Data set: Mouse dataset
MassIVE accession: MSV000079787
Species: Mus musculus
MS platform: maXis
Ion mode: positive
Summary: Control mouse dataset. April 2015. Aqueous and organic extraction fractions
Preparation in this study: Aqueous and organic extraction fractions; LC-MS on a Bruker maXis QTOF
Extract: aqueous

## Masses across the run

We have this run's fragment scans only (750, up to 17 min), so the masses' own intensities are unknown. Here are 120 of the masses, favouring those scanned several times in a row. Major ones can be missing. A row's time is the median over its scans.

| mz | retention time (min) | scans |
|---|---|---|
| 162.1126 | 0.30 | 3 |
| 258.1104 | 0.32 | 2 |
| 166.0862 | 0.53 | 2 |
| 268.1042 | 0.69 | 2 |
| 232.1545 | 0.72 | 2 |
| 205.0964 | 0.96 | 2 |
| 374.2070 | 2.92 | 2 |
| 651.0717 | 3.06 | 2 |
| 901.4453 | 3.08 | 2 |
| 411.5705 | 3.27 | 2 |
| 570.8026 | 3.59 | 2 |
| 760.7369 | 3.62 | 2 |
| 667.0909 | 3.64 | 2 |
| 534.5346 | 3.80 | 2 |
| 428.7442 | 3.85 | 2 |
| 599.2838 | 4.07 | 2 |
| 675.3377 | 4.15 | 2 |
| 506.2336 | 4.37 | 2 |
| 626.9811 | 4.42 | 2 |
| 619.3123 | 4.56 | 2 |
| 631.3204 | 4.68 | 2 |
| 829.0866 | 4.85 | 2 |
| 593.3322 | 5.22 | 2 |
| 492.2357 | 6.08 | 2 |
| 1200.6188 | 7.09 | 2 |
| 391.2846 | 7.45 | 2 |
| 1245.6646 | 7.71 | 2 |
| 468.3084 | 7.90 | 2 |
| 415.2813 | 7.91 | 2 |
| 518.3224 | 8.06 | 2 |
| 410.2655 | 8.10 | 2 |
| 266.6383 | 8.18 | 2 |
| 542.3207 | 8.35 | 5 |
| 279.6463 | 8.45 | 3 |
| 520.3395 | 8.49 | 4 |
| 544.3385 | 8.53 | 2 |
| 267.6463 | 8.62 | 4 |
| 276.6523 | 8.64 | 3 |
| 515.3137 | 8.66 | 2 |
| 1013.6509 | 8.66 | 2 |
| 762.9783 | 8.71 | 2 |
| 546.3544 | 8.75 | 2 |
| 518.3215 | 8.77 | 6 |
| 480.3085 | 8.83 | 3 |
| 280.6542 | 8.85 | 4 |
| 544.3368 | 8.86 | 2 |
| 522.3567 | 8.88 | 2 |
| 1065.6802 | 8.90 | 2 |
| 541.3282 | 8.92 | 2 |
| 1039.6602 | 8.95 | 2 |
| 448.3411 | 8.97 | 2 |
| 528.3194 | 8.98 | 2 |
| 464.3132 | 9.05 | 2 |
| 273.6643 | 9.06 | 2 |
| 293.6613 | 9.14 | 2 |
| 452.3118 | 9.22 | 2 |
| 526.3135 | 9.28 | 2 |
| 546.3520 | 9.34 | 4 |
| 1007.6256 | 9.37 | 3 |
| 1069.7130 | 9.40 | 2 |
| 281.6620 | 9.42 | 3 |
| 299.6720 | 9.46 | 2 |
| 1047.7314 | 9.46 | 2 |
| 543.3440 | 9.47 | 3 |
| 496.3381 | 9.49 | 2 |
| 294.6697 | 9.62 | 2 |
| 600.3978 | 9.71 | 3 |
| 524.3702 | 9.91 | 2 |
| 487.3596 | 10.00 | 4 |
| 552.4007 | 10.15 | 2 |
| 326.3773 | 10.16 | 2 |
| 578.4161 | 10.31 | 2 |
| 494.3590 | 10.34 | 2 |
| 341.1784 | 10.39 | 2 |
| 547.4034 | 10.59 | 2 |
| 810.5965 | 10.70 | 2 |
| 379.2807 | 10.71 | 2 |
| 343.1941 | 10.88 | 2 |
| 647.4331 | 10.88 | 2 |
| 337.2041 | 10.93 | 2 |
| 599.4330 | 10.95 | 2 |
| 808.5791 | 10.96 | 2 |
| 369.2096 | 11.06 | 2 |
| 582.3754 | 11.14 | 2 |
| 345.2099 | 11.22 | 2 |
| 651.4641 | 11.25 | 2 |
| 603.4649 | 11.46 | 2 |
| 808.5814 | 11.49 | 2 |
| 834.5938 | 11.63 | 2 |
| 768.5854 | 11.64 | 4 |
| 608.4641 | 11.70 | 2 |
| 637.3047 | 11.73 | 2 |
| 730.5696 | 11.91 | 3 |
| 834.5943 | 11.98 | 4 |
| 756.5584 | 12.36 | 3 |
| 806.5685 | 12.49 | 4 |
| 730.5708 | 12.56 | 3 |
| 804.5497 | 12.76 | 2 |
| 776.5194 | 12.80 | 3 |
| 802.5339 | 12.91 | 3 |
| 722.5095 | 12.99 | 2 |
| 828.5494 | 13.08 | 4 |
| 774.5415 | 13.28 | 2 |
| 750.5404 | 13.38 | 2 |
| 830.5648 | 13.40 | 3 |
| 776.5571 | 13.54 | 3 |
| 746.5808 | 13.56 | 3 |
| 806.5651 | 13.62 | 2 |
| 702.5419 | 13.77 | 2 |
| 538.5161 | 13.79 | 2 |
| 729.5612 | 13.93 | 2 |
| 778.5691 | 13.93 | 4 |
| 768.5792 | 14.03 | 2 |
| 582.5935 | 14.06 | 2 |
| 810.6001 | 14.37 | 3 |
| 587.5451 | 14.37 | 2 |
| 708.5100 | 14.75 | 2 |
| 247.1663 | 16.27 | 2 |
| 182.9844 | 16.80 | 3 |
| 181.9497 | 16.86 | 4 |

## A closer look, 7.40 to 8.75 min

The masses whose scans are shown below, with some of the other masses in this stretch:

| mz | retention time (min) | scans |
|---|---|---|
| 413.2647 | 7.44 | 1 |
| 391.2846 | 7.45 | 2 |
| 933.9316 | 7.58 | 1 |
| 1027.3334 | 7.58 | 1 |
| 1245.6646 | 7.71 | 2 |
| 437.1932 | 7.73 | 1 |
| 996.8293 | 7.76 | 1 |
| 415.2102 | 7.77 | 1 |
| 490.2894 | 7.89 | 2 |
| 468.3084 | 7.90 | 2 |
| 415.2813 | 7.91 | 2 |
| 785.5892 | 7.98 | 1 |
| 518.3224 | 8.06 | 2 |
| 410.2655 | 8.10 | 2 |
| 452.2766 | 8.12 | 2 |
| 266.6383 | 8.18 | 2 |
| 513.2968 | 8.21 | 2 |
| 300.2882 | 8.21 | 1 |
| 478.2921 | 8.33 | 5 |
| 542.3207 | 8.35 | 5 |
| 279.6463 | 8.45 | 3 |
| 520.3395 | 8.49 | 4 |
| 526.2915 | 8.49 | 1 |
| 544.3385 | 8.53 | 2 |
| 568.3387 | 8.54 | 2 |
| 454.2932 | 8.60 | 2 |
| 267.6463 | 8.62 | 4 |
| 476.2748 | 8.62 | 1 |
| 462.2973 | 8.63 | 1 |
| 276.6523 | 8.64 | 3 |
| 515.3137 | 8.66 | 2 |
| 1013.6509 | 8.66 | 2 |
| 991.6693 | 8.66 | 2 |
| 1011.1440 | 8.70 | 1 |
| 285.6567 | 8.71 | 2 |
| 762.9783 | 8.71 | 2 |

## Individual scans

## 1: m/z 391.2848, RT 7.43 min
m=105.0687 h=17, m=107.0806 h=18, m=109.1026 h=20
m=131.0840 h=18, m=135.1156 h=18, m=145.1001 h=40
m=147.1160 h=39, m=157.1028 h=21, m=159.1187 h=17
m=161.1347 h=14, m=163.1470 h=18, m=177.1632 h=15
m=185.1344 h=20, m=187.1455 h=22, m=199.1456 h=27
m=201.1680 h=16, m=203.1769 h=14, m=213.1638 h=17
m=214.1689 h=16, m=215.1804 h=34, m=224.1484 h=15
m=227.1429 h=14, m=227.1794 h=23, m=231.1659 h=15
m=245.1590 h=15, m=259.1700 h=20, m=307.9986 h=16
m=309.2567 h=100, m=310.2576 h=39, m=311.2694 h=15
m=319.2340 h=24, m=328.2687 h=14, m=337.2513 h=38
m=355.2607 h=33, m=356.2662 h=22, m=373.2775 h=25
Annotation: [M+H]+ of C24H38O4; best candidate, uncertain: 12-Ketolithocholic acid, CC(CCC(=O)O)C1CCC2C3CCC4CC(O)CCC4(C)C3CC(=O)C12C. (p = 0.65). Likely class: Steroids and steroid derivatives.
Fragment ions:
  373.2775 C24H37O3+
  355.2607 C24H35O2+
  337.2513 C24H33O+
  309.2567 C23H33+
  259.1700 C17H23O2+
  227.1794 C17H23+
  215.1804 C16H23+
  213.1638 C16H21+
  185.1344 C14H17+
  177.1632 C13H21+
  163.1470 C12H19+
  157.1028 C12H13+
  147.1160 C11H15+
  145.1001 C11H13+
  135.1156 C10H15+
  109.1026 C8H13+
  105.0687 C8H9+
Candidates for C24H38O4 [M+H]+, with the chance of each:
  12-Ketolithocholic acid, CC(CCC(=O)O)C1CCC2C3CCC4CC(O)CCC4(C)C3CC(=O)C12C: 65%
  7beta-Hydroxy-12-oxo-5beta-cholan-24-oic Acid, CC(CCC(=O)O)C1CCC2C3C(O)CC4CCCCC4(C)C3CC(=O)C12C: 8%
  3a,7k-chenodeoxy-cholic-acid, CC(CCC(=O)O)C1CCC2C3C(=O)CC4CC(O)CCC4(C)C3CCC12C: 4%
  none of these: 23%

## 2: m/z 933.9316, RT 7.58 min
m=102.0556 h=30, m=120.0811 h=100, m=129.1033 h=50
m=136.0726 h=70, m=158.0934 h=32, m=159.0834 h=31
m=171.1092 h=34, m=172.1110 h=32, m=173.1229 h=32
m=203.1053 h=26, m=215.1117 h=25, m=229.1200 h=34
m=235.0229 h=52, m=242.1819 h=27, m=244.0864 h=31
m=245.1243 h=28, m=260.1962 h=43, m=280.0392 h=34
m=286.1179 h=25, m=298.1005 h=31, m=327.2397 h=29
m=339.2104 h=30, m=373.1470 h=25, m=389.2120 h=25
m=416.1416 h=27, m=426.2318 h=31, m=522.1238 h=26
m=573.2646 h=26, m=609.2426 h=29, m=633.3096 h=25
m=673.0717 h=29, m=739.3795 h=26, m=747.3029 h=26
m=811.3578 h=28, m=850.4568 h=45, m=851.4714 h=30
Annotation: Small ions: 120.0811 C8H10N+, 102.0556 C4H8NO2+. Often a marker: 120.0811 (phenylalanine immonium); isomers are possible. Formula: undetermined. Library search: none.

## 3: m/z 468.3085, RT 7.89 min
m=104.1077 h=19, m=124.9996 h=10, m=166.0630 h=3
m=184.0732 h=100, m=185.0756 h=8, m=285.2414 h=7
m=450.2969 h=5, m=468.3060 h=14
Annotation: Fragments are those of a lysophosphatidylcholine. Mass fits LPC 14:0, C22H46NO7P, as [M+H]+.
Fragment ions:
  468.3060 C22H47NO7P+ (precursor)
  450.2969 C22H45NO6P+
  285.2414 C17H33O3+
  124.9996 C2H6O4P+
  104.1077 C5H14NO+

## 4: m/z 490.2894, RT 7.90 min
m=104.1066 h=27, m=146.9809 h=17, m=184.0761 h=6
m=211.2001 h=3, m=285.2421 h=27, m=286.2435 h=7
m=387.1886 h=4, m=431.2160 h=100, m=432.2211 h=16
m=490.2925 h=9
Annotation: Appears at about the same time as scan 3, and the two masses fit one molecule, C22H46NO7P, as [M+H]+ there and [M+Na]+ here. Tentatively the lipid LPC 14:0 (C22H46NO7P, [M+Na]+). (p = 0.67).
Fragment ions:
  490.2925 C22H46NNaO7P+ (precursor)
  431.2160 C19H37NaO7P+
  387.1886 C17H33NaO6P+
  285.2421 C17H33O3+
  146.9809 C2H5NaO4P+
  104.1066 C5H14NO+

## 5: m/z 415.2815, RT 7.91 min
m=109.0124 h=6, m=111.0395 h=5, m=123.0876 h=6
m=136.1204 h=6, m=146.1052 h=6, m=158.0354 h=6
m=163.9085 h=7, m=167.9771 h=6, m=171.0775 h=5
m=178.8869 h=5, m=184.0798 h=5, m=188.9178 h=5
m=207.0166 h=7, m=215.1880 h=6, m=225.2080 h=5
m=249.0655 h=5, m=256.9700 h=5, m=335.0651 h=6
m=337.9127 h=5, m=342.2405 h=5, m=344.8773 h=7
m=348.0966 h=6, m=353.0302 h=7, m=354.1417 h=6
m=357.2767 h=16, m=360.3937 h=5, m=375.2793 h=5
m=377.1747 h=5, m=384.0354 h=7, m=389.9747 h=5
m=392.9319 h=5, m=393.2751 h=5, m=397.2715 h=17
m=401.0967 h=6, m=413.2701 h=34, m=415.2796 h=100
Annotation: Ion formula C24H40NaO4+; adduct and structure open. This scan alone may not settle the call.

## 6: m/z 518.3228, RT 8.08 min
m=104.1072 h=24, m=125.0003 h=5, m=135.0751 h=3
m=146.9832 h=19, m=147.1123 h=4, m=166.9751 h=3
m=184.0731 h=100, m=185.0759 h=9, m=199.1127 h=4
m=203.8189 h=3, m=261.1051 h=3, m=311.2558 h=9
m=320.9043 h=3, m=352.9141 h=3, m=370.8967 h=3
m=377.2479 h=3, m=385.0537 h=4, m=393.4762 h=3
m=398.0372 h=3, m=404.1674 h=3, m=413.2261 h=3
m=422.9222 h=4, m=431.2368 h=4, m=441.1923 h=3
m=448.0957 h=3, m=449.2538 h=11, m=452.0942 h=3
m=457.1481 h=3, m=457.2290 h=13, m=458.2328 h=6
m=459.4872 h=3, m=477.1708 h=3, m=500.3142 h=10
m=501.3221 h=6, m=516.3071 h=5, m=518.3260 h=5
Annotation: Likely the lipid LPC 18:3 (C26H48NO7P, [M+H]+). (p = 0.71).
Fragment ions:
  518.3260 C26H49NO7P+ (precursor)
  500.3142 C26H47NO6P+
  311.2558 C19H35O3+
  199.1127 C14H15O+
  146.9832 C4H4O4P+
  125.0003 C2H6O4P+
  104.1072 C5H14NO+

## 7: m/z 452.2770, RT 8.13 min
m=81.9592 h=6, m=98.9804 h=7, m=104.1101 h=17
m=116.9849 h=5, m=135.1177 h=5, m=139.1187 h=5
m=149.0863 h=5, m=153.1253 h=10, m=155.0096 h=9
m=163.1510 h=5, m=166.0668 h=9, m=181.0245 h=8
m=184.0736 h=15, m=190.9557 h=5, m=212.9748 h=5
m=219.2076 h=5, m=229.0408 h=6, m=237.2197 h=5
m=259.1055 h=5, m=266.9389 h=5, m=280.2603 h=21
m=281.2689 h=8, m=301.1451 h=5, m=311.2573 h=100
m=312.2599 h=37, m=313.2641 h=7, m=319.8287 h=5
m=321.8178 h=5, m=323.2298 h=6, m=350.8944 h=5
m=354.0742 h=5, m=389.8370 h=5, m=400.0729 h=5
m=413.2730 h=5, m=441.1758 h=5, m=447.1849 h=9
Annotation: Ion formula C21H43NO7P+; adduct and structure open. (p = 0.99). Likely class: Glycerophospholipids.
Fragment ions:
  311.2573 C19H35O3+
  237.2197 C16H29O+
  181.0245 C5H10O5P+
  166.0668 C12H8N+
  155.0096 C3H8O5P+
  135.1177 C10H15+

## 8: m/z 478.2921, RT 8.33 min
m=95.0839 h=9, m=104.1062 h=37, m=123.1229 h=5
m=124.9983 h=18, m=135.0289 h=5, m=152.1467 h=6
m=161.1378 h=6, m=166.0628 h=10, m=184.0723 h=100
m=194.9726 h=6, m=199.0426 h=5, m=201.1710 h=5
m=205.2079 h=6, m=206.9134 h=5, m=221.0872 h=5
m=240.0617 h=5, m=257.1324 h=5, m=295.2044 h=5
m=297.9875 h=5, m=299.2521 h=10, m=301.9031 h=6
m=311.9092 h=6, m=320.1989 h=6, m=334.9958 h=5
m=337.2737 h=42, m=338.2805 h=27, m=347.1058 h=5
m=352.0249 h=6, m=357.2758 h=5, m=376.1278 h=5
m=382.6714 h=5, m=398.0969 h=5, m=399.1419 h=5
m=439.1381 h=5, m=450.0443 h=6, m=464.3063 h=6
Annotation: Ion formula C23H45NO7P+; adduct and structure open. (p = 0.99). Likely class: Glycerophospholipids.
Fragment ions:
  338.2805 C17H41NO3P+
  337.2737 C21H37O3+
  320.1989 C15H31NO4P+
  240.0617 C7H15NO6P+
  166.0628 C5H13NO3P+
  104.1062 C5H14NO+

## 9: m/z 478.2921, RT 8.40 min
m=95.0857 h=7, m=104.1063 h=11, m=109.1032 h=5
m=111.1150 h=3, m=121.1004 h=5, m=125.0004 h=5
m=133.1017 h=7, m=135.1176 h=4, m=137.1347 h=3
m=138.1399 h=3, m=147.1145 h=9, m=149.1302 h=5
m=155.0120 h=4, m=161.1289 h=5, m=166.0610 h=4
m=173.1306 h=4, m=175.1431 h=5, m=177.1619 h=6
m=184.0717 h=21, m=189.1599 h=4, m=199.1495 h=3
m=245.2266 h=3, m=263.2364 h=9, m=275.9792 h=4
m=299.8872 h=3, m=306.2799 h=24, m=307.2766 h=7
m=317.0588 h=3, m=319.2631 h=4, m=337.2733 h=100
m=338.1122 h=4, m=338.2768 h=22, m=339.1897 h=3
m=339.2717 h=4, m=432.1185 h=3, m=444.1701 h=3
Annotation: Ion formula C23H45NO7P+; adduct and structure open. (p = 0.99). Likely class: Glycerophospholipids.
Fragment ions:
  337.2733 C21H37O3+
  306.2799 C20H36NO+
  263.2364 C18H31O+
  135.1176 C10H15+
  133.1017 C10H13+
  125.0004 C2H6O4P+
  121.1004 C9H13+
  104.1063 C5H14NO+
  95.0857 C7H11+

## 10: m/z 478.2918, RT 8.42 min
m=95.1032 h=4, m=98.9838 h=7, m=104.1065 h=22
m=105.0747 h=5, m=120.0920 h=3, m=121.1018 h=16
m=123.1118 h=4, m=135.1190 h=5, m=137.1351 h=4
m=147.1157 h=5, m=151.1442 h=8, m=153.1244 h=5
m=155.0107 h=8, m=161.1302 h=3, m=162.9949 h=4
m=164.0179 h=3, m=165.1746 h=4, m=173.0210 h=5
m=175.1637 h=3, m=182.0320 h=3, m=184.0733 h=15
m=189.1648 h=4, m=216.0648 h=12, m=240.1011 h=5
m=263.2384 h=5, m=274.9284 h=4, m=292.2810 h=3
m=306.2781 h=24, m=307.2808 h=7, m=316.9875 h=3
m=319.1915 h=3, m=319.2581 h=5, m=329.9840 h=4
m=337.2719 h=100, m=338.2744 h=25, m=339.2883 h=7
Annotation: Ion formula C23H45NO7P+; adduct and structure open. (p = 0.99). Likely class: Glycerophospholipids.
Fragment ions:
  339.2883 C21H39O3+
  337.2719 C21H37O3+
  306.2781 C20H36NO+
  263.2384 C18H31O+
  173.0210 C3H10O6P+
  155.0107 C3H8O5P+
  147.1157 C11H15+
  121.1018 C9H13+
  104.1065 C5H14NO+
  98.9838 H4O4P+

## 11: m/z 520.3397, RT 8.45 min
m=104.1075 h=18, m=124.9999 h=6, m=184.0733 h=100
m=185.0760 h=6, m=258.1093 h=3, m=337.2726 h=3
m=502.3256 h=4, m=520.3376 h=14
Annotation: lysophosphatidylcholine; LPC 18:2; C26H50NO7P; [M+H]+. The chain is known only by its carbons and double bonds.
Fragment ions:
  520.3376 C26H51NO7P+ (precursor)
  502.3256 C26H49NO6P+
  124.9999 C2H6O4P+
  104.1075 C5H14NO+

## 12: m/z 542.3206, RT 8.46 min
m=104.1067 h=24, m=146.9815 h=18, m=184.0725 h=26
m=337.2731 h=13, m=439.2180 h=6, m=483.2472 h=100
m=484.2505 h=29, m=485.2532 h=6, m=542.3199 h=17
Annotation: Likely formula C26H50NO7P ([M+Na]+, ion C26H50NNaO7P+). (p = 0.98). Likely class: Glycerophospholipids.
Fragment ions:
  542.3199 C26H50NNaO7P+ (precursor)
  483.2472 C23H41NaO7P+
  439.2180 C21H37NaO6P+
  146.9815 C2H5NaO4P+
  104.1067 C5H14NO+

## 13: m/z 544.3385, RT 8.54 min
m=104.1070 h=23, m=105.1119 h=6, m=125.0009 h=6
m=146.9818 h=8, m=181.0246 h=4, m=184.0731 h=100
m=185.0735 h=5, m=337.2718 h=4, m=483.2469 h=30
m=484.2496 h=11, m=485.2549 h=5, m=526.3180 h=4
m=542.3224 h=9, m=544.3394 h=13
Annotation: Likely the lipid LPC 20:4 (C28H50NO7P, [M+H]+). (p = 0.71).
Fragment ions:
  544.3394 C28H51NO7P+ (precursor)
  337.2718 C21H37O3+
  125.0009 C2H6O4P+
  104.1070 C5H14NO+

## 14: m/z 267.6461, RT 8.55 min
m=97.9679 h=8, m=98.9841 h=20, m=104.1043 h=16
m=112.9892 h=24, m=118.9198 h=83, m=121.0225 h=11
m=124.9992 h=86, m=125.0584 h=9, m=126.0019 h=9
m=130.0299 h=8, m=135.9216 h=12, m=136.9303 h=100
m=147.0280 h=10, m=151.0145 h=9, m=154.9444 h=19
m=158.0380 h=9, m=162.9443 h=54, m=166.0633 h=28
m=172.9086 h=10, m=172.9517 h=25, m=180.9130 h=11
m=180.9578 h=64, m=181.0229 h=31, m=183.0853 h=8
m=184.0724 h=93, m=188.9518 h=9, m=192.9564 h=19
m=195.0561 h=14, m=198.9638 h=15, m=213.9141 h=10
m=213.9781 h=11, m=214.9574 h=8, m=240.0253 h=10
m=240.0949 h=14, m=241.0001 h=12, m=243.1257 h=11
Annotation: Reads as inorganic or metal-containing ion. This scan alone may not settle the call. (p = 0.78)

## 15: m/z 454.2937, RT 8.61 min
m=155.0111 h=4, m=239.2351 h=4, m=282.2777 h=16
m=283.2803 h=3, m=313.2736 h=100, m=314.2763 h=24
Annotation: Fragments are those of a lysophosphatidylethanolamine. Mass fits LPE 16:0, C21H44NO7P, as [M+H]+.
Fragment ions:
  313.2736 C19H37O3+
  282.2777 C18H36NO+
  155.0111 C3H8O5P+

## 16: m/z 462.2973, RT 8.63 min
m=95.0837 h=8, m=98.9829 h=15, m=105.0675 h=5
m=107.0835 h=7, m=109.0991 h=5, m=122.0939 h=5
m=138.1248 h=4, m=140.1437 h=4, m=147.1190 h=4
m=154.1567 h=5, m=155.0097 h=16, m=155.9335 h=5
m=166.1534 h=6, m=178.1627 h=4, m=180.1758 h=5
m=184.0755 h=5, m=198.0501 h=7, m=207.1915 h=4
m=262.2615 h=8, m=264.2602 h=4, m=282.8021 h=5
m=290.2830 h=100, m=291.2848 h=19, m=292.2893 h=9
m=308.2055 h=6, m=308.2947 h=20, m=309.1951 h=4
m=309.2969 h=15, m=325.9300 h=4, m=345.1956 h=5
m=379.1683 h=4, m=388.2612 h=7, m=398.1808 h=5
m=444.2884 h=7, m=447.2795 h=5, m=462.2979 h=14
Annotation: Likely the lipid LPE O-18:3 (C23H44NO6P, [M+H]+). (p = 0.83).
Fragment ions:
  462.2979 C23H45NO6P+ (precursor)
  444.2884 C23H43NO5P+
  388.2612 C20H39NO4P+
  308.2947 C20H38NO+
  290.2830 C20H36N+
  180.1758 C12H22N+
  155.0097 C3H8O5P+
  140.1437 C9H18N+
  98.9829 H4O4P+

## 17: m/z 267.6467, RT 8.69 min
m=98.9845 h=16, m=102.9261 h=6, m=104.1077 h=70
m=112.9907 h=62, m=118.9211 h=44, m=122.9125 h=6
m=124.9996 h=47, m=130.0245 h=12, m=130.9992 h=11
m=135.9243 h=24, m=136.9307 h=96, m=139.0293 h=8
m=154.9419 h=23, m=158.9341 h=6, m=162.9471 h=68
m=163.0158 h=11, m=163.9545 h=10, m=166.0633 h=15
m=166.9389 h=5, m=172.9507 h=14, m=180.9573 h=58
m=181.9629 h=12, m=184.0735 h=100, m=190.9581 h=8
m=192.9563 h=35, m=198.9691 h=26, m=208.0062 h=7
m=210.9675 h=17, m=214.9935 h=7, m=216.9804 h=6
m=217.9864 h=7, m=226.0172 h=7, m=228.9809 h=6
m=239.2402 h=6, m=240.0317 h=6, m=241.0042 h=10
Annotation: Reads as inorganic or metal-containing ion. This scan alone may not settle the call. (p = 0.77)

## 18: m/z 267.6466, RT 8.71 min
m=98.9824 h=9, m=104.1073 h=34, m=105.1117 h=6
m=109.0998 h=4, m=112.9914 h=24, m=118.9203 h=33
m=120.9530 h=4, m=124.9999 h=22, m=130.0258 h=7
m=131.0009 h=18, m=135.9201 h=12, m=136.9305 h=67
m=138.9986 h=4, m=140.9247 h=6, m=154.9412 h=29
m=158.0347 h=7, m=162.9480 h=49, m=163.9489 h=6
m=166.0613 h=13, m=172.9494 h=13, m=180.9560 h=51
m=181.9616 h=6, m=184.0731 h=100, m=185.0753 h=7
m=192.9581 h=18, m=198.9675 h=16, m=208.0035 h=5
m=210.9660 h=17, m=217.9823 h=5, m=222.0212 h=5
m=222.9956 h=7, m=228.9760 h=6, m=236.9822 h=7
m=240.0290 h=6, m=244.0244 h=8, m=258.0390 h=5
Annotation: Reads as inorganic or metal-containing ion. This scan alone may not settle the call. (p = 0.76)

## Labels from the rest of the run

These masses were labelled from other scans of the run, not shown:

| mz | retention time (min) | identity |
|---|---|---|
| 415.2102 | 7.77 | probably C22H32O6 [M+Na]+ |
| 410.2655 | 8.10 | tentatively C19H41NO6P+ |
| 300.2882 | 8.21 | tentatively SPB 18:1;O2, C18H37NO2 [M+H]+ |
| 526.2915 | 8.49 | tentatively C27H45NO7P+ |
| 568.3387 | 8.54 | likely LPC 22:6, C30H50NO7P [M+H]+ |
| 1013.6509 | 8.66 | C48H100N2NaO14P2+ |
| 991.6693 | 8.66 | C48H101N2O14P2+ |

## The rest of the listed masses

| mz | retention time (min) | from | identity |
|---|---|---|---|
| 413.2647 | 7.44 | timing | probably [M+Na]+ of the molecule that gives 391.2846 (tentatively 12-Ketolithocholic acid) |
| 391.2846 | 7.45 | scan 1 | tentatively 12-Ketolithocholic acid, C24H38O4 [M+H]+ |
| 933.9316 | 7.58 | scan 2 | unassigned |
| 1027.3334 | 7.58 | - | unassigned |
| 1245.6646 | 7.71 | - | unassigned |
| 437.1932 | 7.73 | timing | probably [M+2Na-H]+ of the molecule that gives 415.2102 (C22H32O6) |
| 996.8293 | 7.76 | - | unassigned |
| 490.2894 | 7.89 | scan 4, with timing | probably [M+Na]+ of the molecule that gives 468.3084 (LPC 14:0) |
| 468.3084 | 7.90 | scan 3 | LPC 14:0, C22H46NO7P [M+H]+ |
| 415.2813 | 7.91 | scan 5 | probably C24H40NaO4+ |
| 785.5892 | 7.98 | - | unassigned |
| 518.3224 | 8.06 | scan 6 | likely LPC 18:3, C26H48NO7P [M+H]+ |
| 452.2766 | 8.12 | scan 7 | C21H43NO7P+ |
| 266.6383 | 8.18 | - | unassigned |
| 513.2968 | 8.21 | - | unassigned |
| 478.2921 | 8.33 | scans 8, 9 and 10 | C23H45NO7P+ |
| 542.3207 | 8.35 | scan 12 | probably C26H50NO7P [M+Na]+ |
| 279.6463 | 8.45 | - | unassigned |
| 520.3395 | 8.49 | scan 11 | LPC 18:2, C26H50NO7P [M+H]+ |
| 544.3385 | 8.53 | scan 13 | likely LPC 20:4, C28H50NO7P [M+H]+ |
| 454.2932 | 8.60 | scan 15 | LPE 16:0, C21H44NO7P [M+H]+ |
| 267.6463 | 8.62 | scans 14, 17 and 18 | probably an inorganic or metal-containing ion |
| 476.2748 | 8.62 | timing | probably [M+Na]+ of the molecule that gives 454.2932 (LPE 16:0) |
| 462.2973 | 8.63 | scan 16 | likely LPE O-18:3, C23H44NO6P [M+H]+ |
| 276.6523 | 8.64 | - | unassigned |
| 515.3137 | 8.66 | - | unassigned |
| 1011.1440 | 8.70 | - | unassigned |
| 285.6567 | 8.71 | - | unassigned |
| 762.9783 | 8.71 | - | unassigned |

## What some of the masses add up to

- At 7.45 min, 2 masses probably come from one molecule, tentatively 12-Ketolithocholic acid (C24H38O4): 391.2846 [M+H]+ and 413.2647 [M+Na]+.
- At 7.77 min, 2 masses probably come from one molecule, C22H32O6: 415.2102 [M+Na]+ and 437.1932 [M+2Na-H]+.
- At 7.90 min, 2 masses probably come from one molecule, LPC 14:0 (C22H46NO7P): 468.3084 [M+H]+ and 490.2894 [M+Na]+.
- At 8.60 min, 2 masses probably come from one molecule, LPE 16:0 (C21H44NO7P): 454.2932 [M+H]+ and 476.2748 [M+Na]+.